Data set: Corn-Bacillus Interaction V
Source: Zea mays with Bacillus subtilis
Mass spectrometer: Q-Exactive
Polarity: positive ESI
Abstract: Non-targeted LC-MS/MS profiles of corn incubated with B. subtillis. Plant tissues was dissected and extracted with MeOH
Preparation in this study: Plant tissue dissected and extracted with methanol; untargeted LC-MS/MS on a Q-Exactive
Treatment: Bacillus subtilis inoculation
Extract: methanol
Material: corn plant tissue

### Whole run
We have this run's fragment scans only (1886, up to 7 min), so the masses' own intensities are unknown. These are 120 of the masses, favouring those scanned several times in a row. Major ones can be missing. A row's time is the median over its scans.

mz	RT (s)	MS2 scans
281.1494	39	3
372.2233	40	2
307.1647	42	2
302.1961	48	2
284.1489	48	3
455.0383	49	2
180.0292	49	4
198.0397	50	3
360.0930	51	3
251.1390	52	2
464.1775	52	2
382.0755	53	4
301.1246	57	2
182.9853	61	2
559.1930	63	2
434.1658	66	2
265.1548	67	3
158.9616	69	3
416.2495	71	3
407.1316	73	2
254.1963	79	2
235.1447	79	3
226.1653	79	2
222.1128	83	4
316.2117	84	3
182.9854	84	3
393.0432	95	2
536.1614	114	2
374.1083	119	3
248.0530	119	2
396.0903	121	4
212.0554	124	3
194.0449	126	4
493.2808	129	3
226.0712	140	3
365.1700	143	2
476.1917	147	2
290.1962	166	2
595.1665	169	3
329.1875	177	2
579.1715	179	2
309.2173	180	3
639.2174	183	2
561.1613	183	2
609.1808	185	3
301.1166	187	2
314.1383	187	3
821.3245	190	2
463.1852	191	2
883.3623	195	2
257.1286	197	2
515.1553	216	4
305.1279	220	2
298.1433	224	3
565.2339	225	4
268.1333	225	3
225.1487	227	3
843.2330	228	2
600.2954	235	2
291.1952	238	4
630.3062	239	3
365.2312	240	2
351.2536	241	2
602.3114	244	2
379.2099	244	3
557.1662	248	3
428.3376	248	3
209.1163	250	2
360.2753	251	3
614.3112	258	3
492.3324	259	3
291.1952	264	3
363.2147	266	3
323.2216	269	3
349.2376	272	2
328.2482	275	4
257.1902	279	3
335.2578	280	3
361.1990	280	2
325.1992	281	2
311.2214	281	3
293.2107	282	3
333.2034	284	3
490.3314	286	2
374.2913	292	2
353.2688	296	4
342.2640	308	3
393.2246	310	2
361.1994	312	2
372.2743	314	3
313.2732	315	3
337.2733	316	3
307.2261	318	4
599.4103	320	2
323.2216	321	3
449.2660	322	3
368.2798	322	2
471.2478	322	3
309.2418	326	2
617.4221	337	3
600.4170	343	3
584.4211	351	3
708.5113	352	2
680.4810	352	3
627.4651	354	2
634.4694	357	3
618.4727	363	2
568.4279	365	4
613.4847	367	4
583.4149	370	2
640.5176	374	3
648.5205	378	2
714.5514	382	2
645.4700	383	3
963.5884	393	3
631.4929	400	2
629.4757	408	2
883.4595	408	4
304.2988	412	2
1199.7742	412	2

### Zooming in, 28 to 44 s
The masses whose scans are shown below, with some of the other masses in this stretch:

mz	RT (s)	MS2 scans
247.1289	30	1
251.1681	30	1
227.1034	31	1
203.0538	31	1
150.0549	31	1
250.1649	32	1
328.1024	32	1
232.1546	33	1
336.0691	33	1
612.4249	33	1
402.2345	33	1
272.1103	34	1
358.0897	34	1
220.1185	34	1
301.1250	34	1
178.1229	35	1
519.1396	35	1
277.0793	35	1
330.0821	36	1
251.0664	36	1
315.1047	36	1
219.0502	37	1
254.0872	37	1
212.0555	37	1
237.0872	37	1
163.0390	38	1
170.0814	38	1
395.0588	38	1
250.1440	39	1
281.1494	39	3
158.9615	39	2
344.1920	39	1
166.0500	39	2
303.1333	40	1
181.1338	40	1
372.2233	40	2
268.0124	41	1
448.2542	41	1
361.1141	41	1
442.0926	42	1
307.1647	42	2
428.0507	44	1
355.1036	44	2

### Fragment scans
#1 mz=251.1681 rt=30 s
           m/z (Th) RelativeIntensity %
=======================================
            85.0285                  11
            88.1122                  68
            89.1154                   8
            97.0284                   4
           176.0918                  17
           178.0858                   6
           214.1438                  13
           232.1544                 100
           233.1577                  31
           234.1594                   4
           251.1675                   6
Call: Ion C11H24NO5+, likely [M+H]+ of C11H23NO5; structure open. What was isolated is the M+1 isotope of that ion.

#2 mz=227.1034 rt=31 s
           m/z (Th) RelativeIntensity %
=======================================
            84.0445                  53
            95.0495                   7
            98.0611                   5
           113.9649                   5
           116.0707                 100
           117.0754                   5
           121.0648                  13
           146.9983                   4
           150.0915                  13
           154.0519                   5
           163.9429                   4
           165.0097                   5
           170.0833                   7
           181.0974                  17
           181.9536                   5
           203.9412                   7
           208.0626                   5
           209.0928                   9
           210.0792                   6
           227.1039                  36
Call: Tentatively PyroGlu-Pro, O=C1CCC(C(=O)N2CCCC2C(=O)O)N1 or a related isomer (C10H14N2O4, [M+H]+).
Structure candidates for C10H14N2O4 [M+H]+, most likely first: PyroGlu-Pro, O=C1CCC(C(=O)N2CCCC2C(=O)O)N1 0.19 | CC1=NC(C(=O)N2CCCC2C(=O)O)CO1 0.05 | none of these 0.76

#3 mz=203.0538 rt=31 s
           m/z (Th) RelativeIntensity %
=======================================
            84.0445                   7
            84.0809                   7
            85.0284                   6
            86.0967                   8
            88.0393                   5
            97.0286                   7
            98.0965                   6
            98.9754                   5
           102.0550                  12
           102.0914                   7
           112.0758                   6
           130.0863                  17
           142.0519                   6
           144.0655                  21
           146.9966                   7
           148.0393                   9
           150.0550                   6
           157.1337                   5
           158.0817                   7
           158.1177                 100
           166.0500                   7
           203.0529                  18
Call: Tentative composition C6H12NaO6+. This scan alone may not settle the call. Some main peaks are unassigned, so the spectrum may be mixed.

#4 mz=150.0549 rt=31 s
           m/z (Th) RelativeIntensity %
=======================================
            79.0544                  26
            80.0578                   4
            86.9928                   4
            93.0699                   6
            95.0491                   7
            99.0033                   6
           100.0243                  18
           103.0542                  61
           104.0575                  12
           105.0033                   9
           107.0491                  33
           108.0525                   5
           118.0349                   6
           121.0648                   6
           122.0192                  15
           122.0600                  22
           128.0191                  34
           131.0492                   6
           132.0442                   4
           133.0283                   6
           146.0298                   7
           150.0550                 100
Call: Ion formula C8H8NO2+; adduct and structure open.

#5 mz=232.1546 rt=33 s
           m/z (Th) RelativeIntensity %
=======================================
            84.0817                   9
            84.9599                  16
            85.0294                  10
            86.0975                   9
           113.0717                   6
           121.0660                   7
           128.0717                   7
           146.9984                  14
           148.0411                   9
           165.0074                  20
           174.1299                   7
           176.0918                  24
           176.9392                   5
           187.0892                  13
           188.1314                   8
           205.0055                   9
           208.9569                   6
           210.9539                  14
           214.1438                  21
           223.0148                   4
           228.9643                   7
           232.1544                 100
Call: Tentative composition C11H22NO4+.

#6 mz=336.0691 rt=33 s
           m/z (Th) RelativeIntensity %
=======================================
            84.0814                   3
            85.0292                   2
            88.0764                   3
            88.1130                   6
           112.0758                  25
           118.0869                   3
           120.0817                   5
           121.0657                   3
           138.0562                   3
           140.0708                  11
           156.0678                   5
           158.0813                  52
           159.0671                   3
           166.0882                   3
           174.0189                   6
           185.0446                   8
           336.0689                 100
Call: Tentative composition C13H15NNaO8+.

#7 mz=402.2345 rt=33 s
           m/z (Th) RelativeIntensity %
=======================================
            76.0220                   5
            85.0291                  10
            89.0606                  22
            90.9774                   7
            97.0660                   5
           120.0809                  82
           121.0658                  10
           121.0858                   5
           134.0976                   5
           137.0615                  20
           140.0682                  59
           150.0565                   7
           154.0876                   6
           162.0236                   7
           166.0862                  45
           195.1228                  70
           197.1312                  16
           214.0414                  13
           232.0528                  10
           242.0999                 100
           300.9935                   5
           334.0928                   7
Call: Fragments with one fitting formula: 120.0809 C8H10N+, 85.0291 C4H5O2+.

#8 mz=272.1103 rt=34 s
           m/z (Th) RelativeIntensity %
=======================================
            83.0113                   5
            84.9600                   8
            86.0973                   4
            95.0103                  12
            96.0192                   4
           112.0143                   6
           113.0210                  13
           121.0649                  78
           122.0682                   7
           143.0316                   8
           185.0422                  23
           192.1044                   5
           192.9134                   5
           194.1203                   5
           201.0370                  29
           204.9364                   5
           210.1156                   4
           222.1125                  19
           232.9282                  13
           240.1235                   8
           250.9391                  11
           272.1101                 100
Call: Fragments with one fitting formula: 121.0649 C8H9O+, 96.0192 C3H2N3O+.

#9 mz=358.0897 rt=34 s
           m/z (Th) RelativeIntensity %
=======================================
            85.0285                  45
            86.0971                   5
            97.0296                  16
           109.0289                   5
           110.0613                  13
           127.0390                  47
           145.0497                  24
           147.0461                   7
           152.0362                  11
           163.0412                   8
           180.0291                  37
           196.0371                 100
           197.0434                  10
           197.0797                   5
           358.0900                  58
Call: Neutral losses: C6H10O5 to 196.0371. Fragments with one fitting formula: 127.0390 C6H7O3+, 86.0971 C5H12N+, 85.0285 C4H5O2+.

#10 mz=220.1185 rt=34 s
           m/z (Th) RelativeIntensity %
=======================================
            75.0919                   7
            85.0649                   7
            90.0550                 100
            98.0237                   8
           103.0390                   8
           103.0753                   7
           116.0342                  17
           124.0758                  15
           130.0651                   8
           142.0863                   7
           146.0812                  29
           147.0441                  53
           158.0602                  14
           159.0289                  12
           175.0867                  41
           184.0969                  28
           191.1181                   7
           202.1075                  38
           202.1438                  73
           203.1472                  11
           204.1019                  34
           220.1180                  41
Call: Ion formula C9H18NO5+; adduct and structure open. This scan alone may not settle the call.

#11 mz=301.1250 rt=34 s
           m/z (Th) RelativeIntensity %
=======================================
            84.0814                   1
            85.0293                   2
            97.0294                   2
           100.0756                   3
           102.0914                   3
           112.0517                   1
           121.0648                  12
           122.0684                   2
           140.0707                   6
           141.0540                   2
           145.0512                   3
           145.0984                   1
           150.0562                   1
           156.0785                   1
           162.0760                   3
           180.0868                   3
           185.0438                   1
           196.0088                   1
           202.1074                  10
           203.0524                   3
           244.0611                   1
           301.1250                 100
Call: Fragments with one fitting formula: 121.0648 C8H9O+, 85.0293 C4H5O2+.

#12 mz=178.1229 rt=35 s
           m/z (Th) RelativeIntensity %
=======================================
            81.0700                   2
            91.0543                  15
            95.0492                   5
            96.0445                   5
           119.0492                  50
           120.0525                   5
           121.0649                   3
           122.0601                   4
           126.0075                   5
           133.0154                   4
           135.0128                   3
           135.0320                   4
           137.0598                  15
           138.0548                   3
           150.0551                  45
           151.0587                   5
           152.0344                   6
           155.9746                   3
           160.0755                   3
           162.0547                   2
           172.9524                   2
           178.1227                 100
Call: Tentative composition C11H16NO+.

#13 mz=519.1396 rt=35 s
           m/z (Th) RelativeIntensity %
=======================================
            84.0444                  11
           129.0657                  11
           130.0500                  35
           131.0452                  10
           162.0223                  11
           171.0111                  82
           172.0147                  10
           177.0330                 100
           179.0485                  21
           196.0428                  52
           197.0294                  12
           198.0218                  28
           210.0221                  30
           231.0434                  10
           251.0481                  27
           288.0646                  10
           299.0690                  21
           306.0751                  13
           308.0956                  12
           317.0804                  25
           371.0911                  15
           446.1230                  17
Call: Ion C19H27N4O11S+, likely [M+H]+ of C19H26N4O11S; structure open.

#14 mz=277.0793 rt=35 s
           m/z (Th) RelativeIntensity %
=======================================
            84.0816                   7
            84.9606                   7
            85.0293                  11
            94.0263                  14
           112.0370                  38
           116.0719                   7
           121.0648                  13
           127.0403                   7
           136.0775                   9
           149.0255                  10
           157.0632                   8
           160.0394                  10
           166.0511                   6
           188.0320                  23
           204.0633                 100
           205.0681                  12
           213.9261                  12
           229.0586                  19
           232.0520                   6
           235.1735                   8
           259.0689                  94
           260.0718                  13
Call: Candidate ion formulas, none certain: C11H14N2NaO5+ 0.13. Neutral losses: H2O to 259.0689. Fragments with one fitting formula: 121.0648 C8H9O+, 84.0816 C5H10N+.

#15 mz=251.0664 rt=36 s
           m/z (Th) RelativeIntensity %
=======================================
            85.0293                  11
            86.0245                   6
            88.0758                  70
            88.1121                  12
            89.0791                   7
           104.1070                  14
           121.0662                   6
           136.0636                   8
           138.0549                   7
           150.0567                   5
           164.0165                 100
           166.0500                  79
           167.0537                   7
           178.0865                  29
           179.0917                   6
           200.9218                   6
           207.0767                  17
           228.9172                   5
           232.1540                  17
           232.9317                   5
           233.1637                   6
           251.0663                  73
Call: Neutral losses: CO2 to 207.0767. Fragments with one fitting formula: 86.0245 C3H4NO2+.

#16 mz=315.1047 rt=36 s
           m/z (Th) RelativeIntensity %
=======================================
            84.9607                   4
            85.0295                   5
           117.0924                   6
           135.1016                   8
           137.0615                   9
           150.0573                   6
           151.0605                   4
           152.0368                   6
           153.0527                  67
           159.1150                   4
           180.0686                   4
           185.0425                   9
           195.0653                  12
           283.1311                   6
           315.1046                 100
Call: Ion C12H20NaO8+, likely [M+Na]+ of C12H20O8; structure open.

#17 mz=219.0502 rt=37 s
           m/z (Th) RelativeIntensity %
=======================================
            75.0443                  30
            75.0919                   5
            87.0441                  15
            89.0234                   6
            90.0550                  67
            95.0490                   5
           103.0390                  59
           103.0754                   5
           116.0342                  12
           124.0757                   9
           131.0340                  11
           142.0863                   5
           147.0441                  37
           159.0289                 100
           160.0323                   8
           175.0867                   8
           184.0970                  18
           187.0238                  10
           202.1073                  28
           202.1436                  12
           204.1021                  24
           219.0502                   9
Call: Ion C8H11O7+, likely [M+H]+ of C8H10O7; structure open. This scan alone may not settle the call.

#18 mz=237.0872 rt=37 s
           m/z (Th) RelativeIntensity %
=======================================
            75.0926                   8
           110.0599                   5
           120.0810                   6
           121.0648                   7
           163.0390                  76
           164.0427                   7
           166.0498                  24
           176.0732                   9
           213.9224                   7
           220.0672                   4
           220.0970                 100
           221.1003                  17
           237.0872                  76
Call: Ion formula C11H13N2O4+; adduct and structure open. This scan alone may not settle the call.

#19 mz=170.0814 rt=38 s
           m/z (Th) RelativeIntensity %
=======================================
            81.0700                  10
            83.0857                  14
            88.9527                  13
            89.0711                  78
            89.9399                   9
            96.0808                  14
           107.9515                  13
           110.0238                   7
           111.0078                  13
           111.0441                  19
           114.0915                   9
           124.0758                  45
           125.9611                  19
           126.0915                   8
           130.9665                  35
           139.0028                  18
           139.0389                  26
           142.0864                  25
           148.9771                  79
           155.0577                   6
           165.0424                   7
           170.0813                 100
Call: Tentative composition C8H12NO3+.

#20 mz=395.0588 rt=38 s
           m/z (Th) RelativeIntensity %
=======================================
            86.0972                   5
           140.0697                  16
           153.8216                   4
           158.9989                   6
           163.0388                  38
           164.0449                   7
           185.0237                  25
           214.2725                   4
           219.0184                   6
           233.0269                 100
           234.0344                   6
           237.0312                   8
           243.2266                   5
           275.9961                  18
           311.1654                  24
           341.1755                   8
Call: [M+Na]+ of C15H16O11; best candidate, uncertain: 2-O-caffeoylglucaric acid, O=C(C=Cc1ccc(O)c(O)c1)OC(C(=O)O)C(O)C(O)C(O)C(=O)O. This scan alone may not settle the call.
Structure candidates for C15H16O11 [M+Na]+, most likely first: 2-O-caffeoylglucaric acid, O=C(C=Cc1ccc(O)c(O)c1)OC(C(=O)O)C(O)C(O)C(O)C(=O)O 0.55 | O=C(C=Cc1ccc(O)c(O)c1)OC(=O)C(O)C(O)C(O)C(O)C(=O)O 0.04 | none of these 0.41

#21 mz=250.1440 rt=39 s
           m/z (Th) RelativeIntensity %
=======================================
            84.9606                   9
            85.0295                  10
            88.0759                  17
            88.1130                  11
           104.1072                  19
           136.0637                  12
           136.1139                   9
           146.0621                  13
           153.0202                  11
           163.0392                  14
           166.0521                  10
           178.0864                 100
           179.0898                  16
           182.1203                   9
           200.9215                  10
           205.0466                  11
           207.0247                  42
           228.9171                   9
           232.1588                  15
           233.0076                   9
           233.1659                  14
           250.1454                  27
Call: Tentative composition C14H20NO3+.

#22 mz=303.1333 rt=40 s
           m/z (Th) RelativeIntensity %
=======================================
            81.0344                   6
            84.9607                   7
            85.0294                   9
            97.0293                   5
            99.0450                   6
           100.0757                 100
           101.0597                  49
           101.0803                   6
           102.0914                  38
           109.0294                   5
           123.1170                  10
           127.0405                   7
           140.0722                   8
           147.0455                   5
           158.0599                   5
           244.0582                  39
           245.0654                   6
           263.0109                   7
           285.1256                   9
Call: Fragments with one fitting formula: 123.1170 C9H15+, 102.0914 C5H12NO+, 101.0597 C5H9O2+, 100.0757 C5H10NO+.

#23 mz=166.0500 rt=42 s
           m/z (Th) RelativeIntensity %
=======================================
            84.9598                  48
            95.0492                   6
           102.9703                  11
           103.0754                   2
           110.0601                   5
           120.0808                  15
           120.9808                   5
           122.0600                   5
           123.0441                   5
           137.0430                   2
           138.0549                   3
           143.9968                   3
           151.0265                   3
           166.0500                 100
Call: Ion formula C8H8NO3+; adduct and structure open. This scan alone may not settle the call.

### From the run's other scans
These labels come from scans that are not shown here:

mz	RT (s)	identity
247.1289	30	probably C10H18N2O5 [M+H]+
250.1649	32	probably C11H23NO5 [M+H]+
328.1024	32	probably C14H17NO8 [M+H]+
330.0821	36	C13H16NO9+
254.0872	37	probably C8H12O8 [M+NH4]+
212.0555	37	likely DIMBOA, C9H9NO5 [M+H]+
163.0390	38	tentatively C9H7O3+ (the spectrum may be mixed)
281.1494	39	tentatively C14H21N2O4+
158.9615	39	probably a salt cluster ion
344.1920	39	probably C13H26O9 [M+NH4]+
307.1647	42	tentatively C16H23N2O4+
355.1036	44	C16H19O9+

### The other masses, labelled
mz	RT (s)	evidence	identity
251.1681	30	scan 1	perhaps an isotope peak of C11H24NO5+
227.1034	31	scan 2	tentatively PyroGlu-Pro or an isomer, C10H14N2O4 [M+H]+
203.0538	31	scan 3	tentatively C6H12NaO6+ (the spectrum may be mixed)
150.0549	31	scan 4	probably C8H8NO2+
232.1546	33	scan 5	tentatively C11H22NO4+
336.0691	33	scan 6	tentatively C13H15NNaO8+
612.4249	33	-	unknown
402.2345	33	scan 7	unknown
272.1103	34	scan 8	unknown
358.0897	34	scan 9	unknown
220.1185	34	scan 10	probably C9H18NO5+
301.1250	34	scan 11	unknown
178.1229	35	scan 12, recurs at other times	tentatively C11H16NO+ (perhaps background, or a peak's tail)
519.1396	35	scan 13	probably C19H26N4O11S [M+H]+
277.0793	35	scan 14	unknown
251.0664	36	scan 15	unknown
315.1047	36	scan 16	probably C12H20O8 [M+Na]+
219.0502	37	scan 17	probably C8H10O7 [M+H]+
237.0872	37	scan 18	probably C11H13N2O4+
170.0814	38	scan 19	tentatively C8H12NO3+
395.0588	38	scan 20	tentatively 2-O-caffeoylglucaric acid, C15H16O11 [M+Na]+
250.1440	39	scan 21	tentatively C14H20NO3+
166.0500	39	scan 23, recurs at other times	probably C8H8NO3+ (perhaps background, or a peak's tail)
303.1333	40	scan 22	unknown
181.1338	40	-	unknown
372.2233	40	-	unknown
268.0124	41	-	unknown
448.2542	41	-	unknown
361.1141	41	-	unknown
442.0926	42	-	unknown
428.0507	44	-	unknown